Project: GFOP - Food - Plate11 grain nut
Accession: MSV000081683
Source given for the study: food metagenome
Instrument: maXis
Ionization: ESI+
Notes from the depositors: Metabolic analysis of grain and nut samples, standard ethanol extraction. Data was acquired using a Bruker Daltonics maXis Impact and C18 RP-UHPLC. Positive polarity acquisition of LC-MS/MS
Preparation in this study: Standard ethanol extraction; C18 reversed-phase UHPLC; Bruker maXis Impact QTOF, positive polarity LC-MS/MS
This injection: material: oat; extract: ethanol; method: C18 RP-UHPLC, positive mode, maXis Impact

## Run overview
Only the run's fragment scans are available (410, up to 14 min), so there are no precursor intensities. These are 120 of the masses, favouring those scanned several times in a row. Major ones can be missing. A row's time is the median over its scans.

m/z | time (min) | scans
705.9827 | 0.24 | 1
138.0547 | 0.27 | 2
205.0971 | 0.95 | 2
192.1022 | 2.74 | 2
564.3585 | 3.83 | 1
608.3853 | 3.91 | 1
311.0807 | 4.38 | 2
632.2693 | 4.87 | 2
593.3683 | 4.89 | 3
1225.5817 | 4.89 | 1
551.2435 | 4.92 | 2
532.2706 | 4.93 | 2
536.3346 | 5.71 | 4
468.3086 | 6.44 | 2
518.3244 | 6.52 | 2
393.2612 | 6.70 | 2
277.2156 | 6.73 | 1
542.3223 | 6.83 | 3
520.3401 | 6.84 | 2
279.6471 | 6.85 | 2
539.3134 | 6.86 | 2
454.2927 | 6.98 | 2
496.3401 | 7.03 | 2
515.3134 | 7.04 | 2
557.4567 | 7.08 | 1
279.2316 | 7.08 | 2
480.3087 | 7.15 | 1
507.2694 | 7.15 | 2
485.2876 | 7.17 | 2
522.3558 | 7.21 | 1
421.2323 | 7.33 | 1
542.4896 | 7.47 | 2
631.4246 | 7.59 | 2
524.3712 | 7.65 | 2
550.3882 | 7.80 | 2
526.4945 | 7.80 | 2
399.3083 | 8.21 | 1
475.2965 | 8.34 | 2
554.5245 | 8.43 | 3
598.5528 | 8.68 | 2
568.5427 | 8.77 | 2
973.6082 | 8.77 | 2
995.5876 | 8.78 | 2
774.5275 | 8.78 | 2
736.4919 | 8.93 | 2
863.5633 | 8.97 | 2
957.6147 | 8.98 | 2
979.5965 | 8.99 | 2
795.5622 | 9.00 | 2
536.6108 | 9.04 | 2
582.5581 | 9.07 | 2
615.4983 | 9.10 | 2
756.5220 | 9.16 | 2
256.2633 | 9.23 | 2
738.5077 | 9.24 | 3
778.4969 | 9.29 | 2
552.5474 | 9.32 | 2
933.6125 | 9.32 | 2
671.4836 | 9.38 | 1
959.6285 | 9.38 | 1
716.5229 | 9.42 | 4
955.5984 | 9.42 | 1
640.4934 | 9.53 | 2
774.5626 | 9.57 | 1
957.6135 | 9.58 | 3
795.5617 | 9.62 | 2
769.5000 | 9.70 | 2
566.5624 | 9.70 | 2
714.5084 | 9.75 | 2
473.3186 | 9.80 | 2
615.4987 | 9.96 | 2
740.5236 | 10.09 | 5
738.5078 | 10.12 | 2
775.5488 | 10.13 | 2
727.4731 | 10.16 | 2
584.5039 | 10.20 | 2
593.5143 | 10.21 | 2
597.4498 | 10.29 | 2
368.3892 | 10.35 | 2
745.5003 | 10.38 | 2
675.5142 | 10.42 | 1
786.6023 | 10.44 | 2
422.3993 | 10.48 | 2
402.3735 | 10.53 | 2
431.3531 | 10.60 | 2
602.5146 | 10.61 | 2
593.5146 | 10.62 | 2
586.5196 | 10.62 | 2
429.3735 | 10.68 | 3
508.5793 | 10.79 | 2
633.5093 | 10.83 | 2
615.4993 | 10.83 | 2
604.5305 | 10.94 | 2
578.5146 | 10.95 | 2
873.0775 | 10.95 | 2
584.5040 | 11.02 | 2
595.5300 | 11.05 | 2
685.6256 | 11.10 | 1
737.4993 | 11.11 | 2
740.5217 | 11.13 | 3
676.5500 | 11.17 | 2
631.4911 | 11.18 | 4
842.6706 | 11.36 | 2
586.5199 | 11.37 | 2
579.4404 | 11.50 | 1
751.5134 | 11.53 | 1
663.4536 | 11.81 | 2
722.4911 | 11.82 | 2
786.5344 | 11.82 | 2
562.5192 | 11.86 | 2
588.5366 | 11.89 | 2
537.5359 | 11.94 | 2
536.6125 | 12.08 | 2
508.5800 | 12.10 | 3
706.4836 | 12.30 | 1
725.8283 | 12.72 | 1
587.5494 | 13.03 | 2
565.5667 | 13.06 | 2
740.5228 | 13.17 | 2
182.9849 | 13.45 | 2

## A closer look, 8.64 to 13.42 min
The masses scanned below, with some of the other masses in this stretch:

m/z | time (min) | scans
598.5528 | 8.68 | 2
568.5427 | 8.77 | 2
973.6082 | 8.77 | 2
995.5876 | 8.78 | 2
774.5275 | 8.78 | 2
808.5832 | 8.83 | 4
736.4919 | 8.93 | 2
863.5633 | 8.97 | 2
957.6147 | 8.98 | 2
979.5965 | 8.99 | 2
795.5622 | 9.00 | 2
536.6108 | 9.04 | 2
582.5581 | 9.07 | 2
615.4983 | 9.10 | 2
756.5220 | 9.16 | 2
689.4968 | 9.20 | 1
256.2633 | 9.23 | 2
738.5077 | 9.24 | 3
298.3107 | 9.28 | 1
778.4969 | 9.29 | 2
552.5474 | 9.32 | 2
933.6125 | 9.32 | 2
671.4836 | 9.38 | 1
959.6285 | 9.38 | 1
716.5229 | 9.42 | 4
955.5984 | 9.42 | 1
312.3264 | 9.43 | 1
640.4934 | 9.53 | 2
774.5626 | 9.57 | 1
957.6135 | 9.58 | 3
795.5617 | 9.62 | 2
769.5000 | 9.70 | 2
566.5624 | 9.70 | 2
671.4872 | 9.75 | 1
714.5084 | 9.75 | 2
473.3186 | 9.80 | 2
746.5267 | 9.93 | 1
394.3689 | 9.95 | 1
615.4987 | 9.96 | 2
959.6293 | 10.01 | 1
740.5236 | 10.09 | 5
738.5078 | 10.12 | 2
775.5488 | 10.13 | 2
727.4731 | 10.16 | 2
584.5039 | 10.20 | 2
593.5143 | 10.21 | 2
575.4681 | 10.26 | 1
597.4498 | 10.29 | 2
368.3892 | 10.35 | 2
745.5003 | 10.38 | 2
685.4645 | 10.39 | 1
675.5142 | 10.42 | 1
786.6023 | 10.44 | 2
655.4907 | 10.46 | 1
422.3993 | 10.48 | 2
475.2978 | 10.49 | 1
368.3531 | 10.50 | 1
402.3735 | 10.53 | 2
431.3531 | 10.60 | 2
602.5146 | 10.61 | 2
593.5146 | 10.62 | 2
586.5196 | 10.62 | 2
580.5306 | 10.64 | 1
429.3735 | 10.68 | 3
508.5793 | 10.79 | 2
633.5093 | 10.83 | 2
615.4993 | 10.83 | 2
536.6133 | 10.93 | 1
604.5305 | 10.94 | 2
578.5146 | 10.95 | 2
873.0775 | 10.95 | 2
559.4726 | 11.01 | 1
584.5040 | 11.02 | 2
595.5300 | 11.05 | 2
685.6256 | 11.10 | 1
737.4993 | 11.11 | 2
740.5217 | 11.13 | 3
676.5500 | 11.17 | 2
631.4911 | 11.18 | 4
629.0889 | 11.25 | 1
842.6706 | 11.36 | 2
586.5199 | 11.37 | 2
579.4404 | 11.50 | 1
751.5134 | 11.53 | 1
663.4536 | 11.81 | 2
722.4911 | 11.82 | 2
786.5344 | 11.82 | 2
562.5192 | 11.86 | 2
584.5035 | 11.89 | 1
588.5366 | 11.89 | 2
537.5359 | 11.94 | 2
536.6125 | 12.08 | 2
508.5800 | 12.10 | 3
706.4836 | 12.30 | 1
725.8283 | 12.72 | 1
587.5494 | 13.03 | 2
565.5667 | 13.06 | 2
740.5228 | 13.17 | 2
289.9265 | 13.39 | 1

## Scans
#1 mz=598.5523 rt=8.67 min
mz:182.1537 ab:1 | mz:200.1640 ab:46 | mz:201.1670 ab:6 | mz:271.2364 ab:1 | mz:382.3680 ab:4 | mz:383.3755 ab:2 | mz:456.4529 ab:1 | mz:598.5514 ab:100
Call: Ion formula probably C35H72N3O4+.
Fragment ions: 598.5514: precursor; 382.3680: C24H48NO2+; 200.1640: C11H22NO2+

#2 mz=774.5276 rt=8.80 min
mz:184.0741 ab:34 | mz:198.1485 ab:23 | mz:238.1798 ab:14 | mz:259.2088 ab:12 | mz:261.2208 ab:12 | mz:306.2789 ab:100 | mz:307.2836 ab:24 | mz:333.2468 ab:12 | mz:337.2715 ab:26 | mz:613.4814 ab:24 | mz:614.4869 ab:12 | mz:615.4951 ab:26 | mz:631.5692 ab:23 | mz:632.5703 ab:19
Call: A weak lead: PS 35:2, C41H76NO10P, [M+H]+.
Fragment ions: 613.4814: C32H70O8P+; 333.2468: C24H31N+•; 306.2789: C20H36NO+; 261.2208: C18H29O+; 238.1798: C14H24NO2+; 198.1485: C11H20NO2+; 184.0741: C5H15NO4P+

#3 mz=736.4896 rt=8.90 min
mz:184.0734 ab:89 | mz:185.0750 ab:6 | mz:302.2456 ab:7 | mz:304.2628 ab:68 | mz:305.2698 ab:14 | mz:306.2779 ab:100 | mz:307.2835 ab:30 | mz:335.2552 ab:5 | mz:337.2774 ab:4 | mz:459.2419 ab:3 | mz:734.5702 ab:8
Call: Ion formula probably C41H71NO8P+.

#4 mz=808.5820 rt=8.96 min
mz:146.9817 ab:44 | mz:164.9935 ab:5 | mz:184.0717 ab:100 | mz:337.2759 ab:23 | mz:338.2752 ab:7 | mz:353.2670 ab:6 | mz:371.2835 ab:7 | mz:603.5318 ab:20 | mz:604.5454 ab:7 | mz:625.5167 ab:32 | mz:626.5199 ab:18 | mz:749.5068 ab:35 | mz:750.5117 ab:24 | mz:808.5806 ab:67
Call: Ion formula probably C44H84NNaO8P+. This scan alone may not settle the call.
Fragment ions: 808.5806: precursor; 603.5318: C37H72NaO4+; 353.2670: C19H38NaO4+; 164.9935: C2H7NaO5P+; 146.9817: C2H5NaO4P+

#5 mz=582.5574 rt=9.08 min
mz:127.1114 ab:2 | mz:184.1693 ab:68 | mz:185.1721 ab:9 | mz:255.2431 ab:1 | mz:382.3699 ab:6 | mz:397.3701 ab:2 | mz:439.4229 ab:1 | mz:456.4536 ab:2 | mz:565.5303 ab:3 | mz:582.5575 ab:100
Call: Candidate ion formulas, none certain: C35H72N3O3+, score 0.87. The first would be C35H71N3O3 as [M+H]+. If C35H72N3O3+: assigned product ions: 565.5303 C35H69N2O3+, 382.3699 C24H48NO2+, 184.1693 C11H22NO+.

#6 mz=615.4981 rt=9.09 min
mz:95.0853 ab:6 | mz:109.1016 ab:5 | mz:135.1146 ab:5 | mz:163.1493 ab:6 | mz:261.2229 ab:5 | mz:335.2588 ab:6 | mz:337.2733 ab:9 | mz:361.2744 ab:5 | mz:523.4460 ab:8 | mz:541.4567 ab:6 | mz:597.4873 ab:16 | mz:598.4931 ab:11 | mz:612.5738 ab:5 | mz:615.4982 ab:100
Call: Likely formula C39H66O5 ([M+H]+, ion C39H67O5+).

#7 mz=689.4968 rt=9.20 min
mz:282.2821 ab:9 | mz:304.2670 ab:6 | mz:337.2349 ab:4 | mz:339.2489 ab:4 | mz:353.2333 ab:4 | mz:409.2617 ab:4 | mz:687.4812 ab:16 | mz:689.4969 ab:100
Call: Ion formula probably C39H70NaO8+. This scan alone may not settle the call.

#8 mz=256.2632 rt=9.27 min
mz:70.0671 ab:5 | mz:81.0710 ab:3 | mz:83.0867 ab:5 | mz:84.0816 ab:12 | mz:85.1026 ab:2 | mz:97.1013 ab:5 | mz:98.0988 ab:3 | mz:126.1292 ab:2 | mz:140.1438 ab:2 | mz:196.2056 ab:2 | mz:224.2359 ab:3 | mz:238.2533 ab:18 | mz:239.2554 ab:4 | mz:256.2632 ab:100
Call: Likely formula C16H33NO ([M+H]+, ion C16H34NO+). This scan alone may not settle the call.
Fragment ions: 256.2632: precursor; 238.2533: C16H32N+; 196.2056: C13H26N+; 140.1438: C9H18N+; 97.1013: C7H13+; 84.0816: C5H10N+; 83.0867: C6H11+; 81.0710: C6H9+

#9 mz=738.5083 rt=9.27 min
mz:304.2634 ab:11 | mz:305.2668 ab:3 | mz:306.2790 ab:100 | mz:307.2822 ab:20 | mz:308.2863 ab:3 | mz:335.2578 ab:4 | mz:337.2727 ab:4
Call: Tentatively CCC=CCC=CCC=CCCCCCCCC(=O)OCC(O)COP(=O)(O)OCCNC(=O)CCCCCCCC=CCC=CCCCCC or a related isomer (C41H72NO8P, [M+H]+).
Fragment ions: 306.2790: C20H36NO+; 304.2634: C20H34NO+

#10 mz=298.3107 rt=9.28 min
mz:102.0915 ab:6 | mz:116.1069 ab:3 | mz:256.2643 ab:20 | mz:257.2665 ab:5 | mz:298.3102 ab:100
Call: Tentatively N-ethylheptadecanamide, CCCCCCCCCCCCCCCCC(=O)NCC or a related isomer (C19H39NO, [M+H]+). Likely class: Fatty Acyls.
Fragment ions: 298.3102: precursor; 256.2643: C16H34NO+; 116.1069: C6H14NO+; 102.0915: C5H12NO+

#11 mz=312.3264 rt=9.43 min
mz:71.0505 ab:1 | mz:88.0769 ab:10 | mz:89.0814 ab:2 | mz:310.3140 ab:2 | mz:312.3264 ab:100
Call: Ion formula C20H42NO+; adduct and structure open. This scan alone may not settle the call.

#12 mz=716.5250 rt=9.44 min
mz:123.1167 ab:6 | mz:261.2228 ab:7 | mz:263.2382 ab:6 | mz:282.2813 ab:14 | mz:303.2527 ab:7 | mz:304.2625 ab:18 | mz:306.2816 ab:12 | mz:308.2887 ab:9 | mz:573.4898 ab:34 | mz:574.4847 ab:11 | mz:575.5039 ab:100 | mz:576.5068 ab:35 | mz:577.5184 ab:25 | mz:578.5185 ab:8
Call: Lipid: PE 34:2 (C39H74NO8P, [M+H]+).
Fragment ions: 577.5184: C37H69O4+; 575.5039: C37H67O4+; 574.4847: C36H64NO4+; 573.4898: C37H65O4+; 303.2527: C17H35O4+; 263.2382: C18H31O+; 261.2228: C18H29O+; 123.1167: C9H15+

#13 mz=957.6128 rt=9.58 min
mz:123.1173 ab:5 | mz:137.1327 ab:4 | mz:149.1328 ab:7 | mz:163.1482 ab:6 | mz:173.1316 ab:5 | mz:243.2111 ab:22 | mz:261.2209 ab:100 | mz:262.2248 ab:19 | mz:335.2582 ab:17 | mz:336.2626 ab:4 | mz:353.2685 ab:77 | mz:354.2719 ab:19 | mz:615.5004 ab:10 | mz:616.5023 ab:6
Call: Small ions: 163.1482 C12H19+, 149.1328 C11H17+, 123.1173 C9H15+.

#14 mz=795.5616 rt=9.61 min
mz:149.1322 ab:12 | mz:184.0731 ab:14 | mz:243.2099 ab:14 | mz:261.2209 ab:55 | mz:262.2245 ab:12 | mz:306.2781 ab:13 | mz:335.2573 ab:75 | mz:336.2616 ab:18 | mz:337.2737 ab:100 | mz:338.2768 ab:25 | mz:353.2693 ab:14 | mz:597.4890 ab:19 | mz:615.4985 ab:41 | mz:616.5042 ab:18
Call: Precursor loses C6H12O6 to 615.4985. Small ions: 149.1322 C11H17+.

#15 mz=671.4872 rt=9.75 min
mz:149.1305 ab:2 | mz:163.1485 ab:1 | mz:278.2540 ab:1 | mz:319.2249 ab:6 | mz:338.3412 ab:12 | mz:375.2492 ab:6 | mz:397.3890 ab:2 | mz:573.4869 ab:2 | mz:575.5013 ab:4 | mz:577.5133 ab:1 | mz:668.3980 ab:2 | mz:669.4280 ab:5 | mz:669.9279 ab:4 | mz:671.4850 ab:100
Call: Ion formula probably C39H68NaO7+. This ion alone may not settle the call.

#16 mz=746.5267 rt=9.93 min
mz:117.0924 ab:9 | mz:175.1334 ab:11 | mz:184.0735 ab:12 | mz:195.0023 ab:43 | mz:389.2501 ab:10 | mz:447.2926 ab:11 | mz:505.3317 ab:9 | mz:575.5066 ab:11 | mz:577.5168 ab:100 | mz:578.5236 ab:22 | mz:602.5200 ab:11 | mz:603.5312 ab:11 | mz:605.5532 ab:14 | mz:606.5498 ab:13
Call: Ion formula probably C36H76NO14+. The call may need more than this one scan.

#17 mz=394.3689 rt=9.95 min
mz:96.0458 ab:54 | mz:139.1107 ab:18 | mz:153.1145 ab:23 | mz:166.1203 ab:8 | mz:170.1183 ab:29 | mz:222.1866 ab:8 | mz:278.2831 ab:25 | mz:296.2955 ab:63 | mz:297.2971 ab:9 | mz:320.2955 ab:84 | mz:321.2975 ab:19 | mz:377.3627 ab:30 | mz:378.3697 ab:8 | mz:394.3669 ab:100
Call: Ion formula probably C25H48NO2+.
Fragment ions: 394.3669: precursor; 320.2955: C21H38NO+; 296.2955: C19H38NO+; 222.1866: C14H24NO+; 170.1183: C9H16NO2+

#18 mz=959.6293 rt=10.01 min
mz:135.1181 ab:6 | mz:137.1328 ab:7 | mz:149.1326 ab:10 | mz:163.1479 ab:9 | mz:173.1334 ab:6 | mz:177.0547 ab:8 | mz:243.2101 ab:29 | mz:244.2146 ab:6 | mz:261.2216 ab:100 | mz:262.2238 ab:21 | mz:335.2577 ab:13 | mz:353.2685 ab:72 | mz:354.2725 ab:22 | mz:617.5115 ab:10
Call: Small ions: 173.1334 C13H17+, 163.1479 C12H19+, 149.1326 C11H17+, 137.1328 C10H17+.

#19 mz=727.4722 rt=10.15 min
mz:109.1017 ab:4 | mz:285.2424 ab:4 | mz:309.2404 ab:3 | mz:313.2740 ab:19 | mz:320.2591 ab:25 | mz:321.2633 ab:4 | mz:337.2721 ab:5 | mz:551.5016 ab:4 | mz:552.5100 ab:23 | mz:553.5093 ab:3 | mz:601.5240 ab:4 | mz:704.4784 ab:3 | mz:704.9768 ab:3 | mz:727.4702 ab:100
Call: Small ions: 109.1017 C8H13+.

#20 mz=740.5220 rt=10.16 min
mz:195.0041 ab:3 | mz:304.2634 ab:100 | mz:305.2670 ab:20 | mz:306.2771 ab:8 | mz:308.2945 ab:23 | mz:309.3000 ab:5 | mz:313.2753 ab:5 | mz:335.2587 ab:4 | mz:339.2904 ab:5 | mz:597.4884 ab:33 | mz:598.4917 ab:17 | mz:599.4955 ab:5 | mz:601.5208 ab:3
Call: Tentatively CCC=CCC=CCC=CCCCCCCCC(=O)OCC(O)COP(=O)(O)OCCNC(=O)CCCCCCCC=CCCCCCCCC or a related isomer (C41H74NO8P, [M+H]+).
Fragment ions: 339.2904: C21H39O3+; 313.2753: C19H37O3+; 308.2945: C20H38NO+; 304.2634: C20H34NO+
Candidates for C41H74NO8P [M+H]+, with the chance of each: CCC=CCC=CCC=CCCCCCCCC(=O)OCC(O)COP(=O)(O)OCCNC(=O)CCCCCCCC=CCCCCCCCC: 40%; something else: 60%

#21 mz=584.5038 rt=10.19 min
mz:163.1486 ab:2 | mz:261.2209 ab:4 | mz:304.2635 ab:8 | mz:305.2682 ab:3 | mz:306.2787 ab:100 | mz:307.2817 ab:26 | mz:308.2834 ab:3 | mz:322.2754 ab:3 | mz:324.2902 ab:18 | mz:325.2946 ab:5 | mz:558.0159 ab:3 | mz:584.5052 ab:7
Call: Likely formula C38H65NO3 ([M+H]+, ion C38H66NO3+). Likely class: Fatty Acyls.
Fragment ions: 584.5052: precursor; 324.2902: C20H38NO2+; 306.2787: C20H36NO+; 304.2635: C20H34NO+
Candidates for C38H65NO3 [M+H]+, with the chance of each: CCC=CCC=CCC=CCCCCCCCC(=O)NCCOC(=O)CCCCCCCC=CCC=CCCCCC (in silico): 11%; something else: 89%

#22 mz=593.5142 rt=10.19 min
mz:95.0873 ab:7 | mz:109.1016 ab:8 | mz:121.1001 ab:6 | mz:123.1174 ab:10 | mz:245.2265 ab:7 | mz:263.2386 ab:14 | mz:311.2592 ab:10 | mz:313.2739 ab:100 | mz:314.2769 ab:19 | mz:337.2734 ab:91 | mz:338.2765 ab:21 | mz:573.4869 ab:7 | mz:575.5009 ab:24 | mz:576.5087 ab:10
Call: Ion formula probably C37H69O5+.
Fragment ions: 337.2734: C21H37O3+; 313.2739: C19H37O3+; 311.2592: C19H35O3+; 245.2265: C18H29+; 123.1174: C9H15+; 109.1016: C8H13+

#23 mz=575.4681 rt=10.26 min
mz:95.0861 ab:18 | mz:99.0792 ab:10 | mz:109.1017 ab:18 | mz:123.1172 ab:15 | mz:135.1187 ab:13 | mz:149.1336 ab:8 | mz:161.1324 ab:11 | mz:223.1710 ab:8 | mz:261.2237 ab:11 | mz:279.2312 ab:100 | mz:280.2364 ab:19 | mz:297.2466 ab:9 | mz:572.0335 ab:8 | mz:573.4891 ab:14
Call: Ion formula probably C36H63O5+. This ion alone may not settle the call.

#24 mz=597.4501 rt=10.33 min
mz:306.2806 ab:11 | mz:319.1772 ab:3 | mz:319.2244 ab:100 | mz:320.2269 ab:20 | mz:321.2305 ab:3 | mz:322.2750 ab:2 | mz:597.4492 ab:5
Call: Ion formula probably C36H62NaO5+. This ion alone may not settle the call.
Fragment ions: 597.4492: precursor; 319.2244: C18H32NaO3+

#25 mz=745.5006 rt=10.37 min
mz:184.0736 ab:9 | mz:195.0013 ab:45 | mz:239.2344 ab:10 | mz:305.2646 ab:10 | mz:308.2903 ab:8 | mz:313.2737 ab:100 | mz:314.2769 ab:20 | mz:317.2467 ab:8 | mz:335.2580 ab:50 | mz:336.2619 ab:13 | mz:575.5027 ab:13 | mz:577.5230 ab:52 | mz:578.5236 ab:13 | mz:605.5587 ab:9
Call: Likely formula C40H73O10P ([M+H]+, ion C40H74O10P+). Likely class: Glycerophospholipids.
Fragment ions: 575.5027: C37H67O4+; 335.2580: C21H35O3+; 313.2737: C19H37O3+

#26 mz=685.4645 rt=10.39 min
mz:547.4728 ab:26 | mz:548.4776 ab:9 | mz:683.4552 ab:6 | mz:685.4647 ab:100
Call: Likely formula C39H66O8 ([M+Na]+, ion C39H66NaO8+). This ion alone may not settle the call.

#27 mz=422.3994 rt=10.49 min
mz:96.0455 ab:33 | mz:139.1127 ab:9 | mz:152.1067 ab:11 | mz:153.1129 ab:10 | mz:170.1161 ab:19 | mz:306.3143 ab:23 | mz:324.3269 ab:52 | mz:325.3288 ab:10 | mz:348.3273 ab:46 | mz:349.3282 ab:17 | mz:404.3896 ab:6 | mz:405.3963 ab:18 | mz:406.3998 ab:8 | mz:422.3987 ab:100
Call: Precursor loses H2O to 404.3896.

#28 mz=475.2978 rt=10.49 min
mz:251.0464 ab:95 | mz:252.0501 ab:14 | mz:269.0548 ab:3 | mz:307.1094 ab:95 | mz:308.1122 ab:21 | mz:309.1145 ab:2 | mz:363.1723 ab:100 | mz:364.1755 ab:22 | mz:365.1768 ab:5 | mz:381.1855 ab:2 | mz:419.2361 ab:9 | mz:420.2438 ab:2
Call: Likely formula C28H43O4P ([M+H]+, ion C28H44O4P+).
Fragment ions: 419.2361: C24H36O4P+; 363.1723: C20H28O4P+; 307.1094: C16H20O4P+; 251.0464: C12H12O4P+

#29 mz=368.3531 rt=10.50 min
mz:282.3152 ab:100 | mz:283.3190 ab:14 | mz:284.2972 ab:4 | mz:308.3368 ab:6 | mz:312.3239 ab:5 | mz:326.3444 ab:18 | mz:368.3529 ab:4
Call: Ion formula probably C23H46NO2+. This scan alone may not settle the call.
Fragment ions: 368.3529: precursor; 282.3152: C19H40N+

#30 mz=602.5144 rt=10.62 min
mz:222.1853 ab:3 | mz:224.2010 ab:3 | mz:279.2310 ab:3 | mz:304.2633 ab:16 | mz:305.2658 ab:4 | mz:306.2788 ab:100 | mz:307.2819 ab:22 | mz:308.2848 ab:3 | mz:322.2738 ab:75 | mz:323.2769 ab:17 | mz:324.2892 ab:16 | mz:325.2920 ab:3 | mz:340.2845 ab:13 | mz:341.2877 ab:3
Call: Candidate ion formulas, none certain: C38H68NO4+, score 0.87. If C38H68NO4+: assigned product ions: 340.2845 C20H38NO3+, 324.2892 C20H38NO2+, 322.2738 C20H36NO2+, 306.2788 C20H36NO+, 304.2633 C20H34NO+.

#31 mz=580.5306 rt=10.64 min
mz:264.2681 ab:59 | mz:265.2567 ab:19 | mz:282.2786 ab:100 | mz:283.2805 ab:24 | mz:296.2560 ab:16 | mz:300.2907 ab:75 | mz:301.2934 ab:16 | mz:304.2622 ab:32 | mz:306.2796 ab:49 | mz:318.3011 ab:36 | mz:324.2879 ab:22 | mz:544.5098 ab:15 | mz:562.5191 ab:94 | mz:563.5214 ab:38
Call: Ion formula C36H70NO4+; adduct and structure open.

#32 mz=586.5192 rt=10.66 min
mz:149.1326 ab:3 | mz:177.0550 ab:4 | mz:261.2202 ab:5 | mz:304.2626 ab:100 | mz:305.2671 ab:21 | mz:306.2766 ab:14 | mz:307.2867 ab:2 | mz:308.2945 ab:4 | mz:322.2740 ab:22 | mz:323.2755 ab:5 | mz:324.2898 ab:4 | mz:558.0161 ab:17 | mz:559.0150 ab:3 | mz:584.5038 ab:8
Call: Ion formula probably C38H68NO3+. This scan alone may not settle the call.

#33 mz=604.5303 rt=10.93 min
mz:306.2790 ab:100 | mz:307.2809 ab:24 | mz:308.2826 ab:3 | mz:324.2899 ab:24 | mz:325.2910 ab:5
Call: Candidate ion formulas, none certain: C38H70NO4+, score 0.75. If C38H70NO4+: fragments: 324.2899 C20H38NO2+, 306.2790 C20H36NO+.

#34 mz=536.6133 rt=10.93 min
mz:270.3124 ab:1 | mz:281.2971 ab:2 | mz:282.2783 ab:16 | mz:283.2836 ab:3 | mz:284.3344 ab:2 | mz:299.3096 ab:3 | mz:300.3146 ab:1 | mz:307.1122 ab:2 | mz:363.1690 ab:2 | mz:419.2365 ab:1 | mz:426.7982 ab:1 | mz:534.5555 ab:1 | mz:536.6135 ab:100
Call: Ion formula probably C37H78N+.

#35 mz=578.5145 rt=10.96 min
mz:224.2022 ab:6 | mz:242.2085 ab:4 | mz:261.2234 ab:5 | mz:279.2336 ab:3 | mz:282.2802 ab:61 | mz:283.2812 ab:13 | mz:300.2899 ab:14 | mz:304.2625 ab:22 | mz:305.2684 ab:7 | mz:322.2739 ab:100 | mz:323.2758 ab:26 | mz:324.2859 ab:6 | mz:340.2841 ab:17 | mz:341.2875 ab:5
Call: Candidate ion formulas, none certain: C36H68NO4+, score 0.86. If C36H68NO4+: fragment formulas: 340.2841 C20H38NO3+, 322.2739 C20H36NO2+, 300.2899 C18H38NO2+, 282.2802 C18H36NO+, 224.2022 C14H26NO+.

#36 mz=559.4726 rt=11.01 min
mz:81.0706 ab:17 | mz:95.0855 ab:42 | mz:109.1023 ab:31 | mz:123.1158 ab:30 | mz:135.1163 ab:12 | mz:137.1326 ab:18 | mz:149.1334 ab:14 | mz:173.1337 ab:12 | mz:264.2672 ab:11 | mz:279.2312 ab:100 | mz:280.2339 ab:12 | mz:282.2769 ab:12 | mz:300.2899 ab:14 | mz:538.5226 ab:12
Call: Small ions: 137.1326 C10H17+, 95.0855 C7H11+, 81.0706 C6H9+.

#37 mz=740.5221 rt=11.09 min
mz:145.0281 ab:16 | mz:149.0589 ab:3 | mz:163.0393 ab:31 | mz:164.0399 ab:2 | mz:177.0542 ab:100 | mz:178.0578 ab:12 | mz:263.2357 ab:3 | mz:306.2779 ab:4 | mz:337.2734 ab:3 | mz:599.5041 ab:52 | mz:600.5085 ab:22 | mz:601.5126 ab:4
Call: PE 36:4, C41H74NO8P, [M+H]+; phosphatidylethanolamine by its class-specific fragments.
Fragment ions: 599.5041: C39H67O4+; 177.0542: C10H9O3+; 163.0393: C9H7O3+; 145.0281: C9H5O2+

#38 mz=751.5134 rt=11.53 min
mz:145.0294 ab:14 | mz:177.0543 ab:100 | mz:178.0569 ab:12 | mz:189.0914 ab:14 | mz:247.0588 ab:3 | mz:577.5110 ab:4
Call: Ion formula probably C46H71O8+.
Fragment ions: 189.0914: C12H13O2+; 177.0543: C10H9O3+; 145.0294: C9H5O2+
Candidates for C46H70O8 [M+H]+, with the chance of each: 1,26-Hexacosanediol diferulate, COc1cc(C=CC(=O)OCCCCCCCCCCCCCCCCCCCCCCCCCCOC(=O)C=Cc2ccc(O)c(OC)c2)ccc1O: 11%; something else: 89%

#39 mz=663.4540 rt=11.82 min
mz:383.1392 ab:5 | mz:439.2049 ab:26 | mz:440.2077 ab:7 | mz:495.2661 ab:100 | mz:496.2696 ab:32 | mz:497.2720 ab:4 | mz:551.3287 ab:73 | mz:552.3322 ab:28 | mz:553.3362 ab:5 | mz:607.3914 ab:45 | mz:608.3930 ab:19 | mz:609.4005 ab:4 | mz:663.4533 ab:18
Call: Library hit: Tris(2,4-di-tert-butylphenyl)phosphate; C42H63O4P; [M+H]+; CC(C)(C)c1ccc(OP(=O)(Oc2ccc(C(C)(C)C)cc2C(C)(C)C)Oc2ccc(C(C)(C)C)cc2C(C)(C)C)c(C(C)(C)C)c1.
Fragment ions: 663.4533: precursor; 607.3914: C38H56O4P+; 551.3287: C34H48O4P+; 495.2661: C30H40O4P+; 439.2049: C26H32O4P+

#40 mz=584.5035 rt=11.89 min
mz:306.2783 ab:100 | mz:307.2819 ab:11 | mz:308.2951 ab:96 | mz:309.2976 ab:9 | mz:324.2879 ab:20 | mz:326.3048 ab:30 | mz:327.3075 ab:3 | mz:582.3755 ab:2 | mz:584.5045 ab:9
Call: Ion formula probably C36H67NNaO3+. This ion alone may not settle the call.
Fragment ions: 584.5045: precursor; 326.3048: C20H40NO2+; 324.2879: C18H39NNaO2+; 308.2951: C20H38NO+; 306.2783: C18H37NNaO+

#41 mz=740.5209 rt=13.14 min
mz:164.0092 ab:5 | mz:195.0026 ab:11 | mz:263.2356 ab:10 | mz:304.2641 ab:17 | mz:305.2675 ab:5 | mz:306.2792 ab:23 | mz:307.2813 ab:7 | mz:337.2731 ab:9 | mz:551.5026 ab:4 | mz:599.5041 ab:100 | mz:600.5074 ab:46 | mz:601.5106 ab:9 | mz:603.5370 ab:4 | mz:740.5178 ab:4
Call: [M+H]+ of PE 36:4, C41H74NO8P (rule-based lipid annotation).
Fragment ions: 740.5178: precursor; 603.5370: C39H71O4+; 599.5041: C39H67O4+; 551.5026: C35H67O4+; 306.2792: C20H36NO+; 304.2641: C20H34NO+

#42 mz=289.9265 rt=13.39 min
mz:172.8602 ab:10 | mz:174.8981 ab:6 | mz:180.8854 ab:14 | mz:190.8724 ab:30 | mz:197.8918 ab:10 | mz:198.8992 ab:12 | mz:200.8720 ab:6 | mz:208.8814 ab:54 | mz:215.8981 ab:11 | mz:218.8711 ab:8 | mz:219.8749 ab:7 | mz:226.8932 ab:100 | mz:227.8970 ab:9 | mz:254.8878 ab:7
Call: Reads as inorganic or metal-containing ion.

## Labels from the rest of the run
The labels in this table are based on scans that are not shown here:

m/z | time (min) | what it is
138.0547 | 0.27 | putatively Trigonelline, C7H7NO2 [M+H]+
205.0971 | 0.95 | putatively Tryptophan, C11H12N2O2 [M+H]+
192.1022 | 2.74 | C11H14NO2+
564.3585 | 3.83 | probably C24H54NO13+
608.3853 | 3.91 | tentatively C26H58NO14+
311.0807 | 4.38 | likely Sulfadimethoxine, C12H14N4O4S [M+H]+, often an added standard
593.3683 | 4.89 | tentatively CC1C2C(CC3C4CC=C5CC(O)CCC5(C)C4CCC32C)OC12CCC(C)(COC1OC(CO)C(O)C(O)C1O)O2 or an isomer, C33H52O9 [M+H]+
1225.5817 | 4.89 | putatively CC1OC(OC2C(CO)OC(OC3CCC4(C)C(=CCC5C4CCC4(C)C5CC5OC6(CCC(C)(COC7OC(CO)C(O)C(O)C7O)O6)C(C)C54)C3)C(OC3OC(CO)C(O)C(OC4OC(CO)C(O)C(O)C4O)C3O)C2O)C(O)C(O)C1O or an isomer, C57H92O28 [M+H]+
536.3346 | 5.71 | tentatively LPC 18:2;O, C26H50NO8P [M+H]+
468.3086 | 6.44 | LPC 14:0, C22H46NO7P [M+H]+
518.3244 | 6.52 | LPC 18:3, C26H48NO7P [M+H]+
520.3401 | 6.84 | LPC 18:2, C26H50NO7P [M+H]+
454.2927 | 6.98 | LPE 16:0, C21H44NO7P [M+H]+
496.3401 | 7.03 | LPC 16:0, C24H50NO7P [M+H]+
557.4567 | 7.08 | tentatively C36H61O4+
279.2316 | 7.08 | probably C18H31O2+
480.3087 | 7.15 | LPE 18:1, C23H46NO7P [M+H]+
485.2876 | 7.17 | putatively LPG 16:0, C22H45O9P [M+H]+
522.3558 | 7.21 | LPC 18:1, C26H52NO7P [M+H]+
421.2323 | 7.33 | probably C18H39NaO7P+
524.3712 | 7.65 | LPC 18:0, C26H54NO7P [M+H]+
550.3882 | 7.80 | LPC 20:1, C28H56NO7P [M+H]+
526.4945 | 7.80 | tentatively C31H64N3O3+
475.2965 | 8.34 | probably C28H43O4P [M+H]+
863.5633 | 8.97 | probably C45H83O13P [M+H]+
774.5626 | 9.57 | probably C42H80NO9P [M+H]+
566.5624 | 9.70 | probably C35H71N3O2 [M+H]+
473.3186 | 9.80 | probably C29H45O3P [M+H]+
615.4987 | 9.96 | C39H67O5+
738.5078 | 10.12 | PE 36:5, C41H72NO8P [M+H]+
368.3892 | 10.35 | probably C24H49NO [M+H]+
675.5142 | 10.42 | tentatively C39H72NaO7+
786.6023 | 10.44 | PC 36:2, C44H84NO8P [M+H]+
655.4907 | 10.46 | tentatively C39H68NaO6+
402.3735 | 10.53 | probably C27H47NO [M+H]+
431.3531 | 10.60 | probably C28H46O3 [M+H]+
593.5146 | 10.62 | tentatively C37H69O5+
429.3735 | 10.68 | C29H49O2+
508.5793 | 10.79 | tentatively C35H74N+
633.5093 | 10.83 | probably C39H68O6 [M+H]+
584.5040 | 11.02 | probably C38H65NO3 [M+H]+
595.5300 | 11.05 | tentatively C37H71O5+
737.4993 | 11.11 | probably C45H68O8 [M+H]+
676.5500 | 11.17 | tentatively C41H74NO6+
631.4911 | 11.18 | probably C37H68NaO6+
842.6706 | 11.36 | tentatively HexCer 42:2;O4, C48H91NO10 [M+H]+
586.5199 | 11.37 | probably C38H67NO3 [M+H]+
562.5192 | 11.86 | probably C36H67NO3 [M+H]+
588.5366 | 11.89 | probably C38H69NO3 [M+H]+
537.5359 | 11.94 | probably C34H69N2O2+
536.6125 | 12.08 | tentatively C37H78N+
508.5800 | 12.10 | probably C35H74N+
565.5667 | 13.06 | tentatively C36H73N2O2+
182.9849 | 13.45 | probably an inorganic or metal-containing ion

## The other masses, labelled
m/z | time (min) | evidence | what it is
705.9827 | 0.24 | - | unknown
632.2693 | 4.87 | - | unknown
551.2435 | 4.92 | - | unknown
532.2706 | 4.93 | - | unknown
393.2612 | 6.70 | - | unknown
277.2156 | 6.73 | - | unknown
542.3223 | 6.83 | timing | probably [M+Na]+ of the molecule that gives 520.3401 (LPC 18:2)
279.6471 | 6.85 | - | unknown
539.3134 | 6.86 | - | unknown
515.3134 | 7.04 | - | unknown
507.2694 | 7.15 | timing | probably [M+Na]+ of the molecule that gives 485.2876 (putatively LPG 16:0)
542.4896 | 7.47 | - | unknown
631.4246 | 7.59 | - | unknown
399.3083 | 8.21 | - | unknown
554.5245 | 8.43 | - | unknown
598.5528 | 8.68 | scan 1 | tentatively C35H72N3O4+
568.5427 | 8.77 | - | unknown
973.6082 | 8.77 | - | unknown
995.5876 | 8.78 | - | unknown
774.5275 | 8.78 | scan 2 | tentatively PS 35:2, C41H76NO10P [M+H]+
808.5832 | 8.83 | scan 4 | tentatively C44H84NNaO8P+
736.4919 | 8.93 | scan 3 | tentatively C41H71NO8P+
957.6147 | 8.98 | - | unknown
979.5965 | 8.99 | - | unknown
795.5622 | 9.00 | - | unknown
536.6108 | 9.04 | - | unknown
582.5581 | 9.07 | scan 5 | unknown
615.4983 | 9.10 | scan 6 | probably C39H66O5 [M+H]+
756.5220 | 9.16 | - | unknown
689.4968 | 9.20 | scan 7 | tentatively C39H70NaO8+
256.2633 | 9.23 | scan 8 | probably C16H33NO [M+H]+
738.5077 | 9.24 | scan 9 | tentatively CCC=CCC=CCC=CCCCCCCCC(=O)OCC(O)COP(=O)(O)OCCNC(=O)CCCCCCCC=CCC=CCCCCC or an isomer, C41H72NO8P [M+H]+
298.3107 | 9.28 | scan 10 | tentatively N-ethylheptadecanamide or an isomer, C19H39NO [M+H]+, usually a lab contaminant
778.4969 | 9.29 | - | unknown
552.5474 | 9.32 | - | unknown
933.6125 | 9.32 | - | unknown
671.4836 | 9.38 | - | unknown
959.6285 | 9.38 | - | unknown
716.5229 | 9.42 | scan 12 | PE 34:2, C39H74NO8P [M+H]+
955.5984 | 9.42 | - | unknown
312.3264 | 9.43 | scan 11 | probably C20H42NO+
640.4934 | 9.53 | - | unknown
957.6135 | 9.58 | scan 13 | unknown
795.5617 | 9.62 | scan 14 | unknown
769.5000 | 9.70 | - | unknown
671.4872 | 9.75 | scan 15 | tentatively C39H68NaO7+
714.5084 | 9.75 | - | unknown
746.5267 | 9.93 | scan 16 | tentatively C36H76NO14+
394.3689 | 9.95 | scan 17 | tentatively C25H48NO2+
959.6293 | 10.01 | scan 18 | unknown
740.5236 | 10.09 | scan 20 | tentatively CCC=CCC=CCC=CCCCCCCCC(=O)OCC(O)COP(=O)(O)OCCNC(=O)CCCCCCCC=CCCCCCCCC or an isomer, C41H74NO8P [M+H]+
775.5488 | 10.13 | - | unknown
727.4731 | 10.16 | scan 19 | unknown
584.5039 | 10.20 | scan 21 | probably C38H65NO3 [M+H]+
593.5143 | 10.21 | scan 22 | tentatively C37H69O5+
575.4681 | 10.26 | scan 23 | tentatively C36H63O5+
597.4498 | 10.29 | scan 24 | tentatively C36H62NaO5+
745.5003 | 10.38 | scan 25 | probably C40H73O10P [M+H]+
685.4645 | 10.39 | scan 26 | probably C39H66O8 [M+Na]+
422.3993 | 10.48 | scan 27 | unknown
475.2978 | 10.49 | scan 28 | probably C28H43O4P [M+H]+
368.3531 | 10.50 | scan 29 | tentatively C23H46NO2+
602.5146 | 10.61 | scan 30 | unknown
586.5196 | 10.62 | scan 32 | tentatively C38H68NO3+
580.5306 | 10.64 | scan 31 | probably C36H70NO4+
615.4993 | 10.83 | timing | probably [M+H-H2O]+ of the molecule that gives 633.5093 (C39H68O6)
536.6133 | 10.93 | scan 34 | tentatively C37H78N+
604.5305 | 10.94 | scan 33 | unknown
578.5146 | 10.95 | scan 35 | unknown
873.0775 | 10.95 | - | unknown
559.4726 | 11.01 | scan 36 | unknown
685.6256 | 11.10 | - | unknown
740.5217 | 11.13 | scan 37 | PE 36:4, C41H74NO8P [M+H]+
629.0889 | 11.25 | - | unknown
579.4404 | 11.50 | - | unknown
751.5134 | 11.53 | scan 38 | tentatively C46H71O8+
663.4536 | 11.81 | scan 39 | putatively Tris(2,4-di-tert-butylphenyl)phosphate, C42H63O4P [M+H]+, usually a lab contaminant
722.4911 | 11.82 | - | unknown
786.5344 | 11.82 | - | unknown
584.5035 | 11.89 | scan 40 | tentatively C36H67NNaO3+
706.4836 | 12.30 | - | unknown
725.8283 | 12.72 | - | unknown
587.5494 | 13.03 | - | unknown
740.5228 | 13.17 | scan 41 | PE 36:4, C41H74NO8P [M+H]+
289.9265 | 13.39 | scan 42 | probably an inorganic or metal-containing ion

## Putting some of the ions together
- At 6.84 min, 2 masses probably come from one molecule, LPC 18:2 (C26H50NO7P): 520.3401 [M+H]+ and 542.3223 [M+Na]+.
- At 7.17 min, 2 masses probably come from one molecule, putatively LPG 16:0 (C22H45O9P): 485.2876 [M+H]+ and 507.2694 [M+Na]+.
- At 10.83 min, 2 masses probably come from one molecule, C39H68O6: 633.5093 [M+H]+ and 615.4993 [M+H-H2O]+.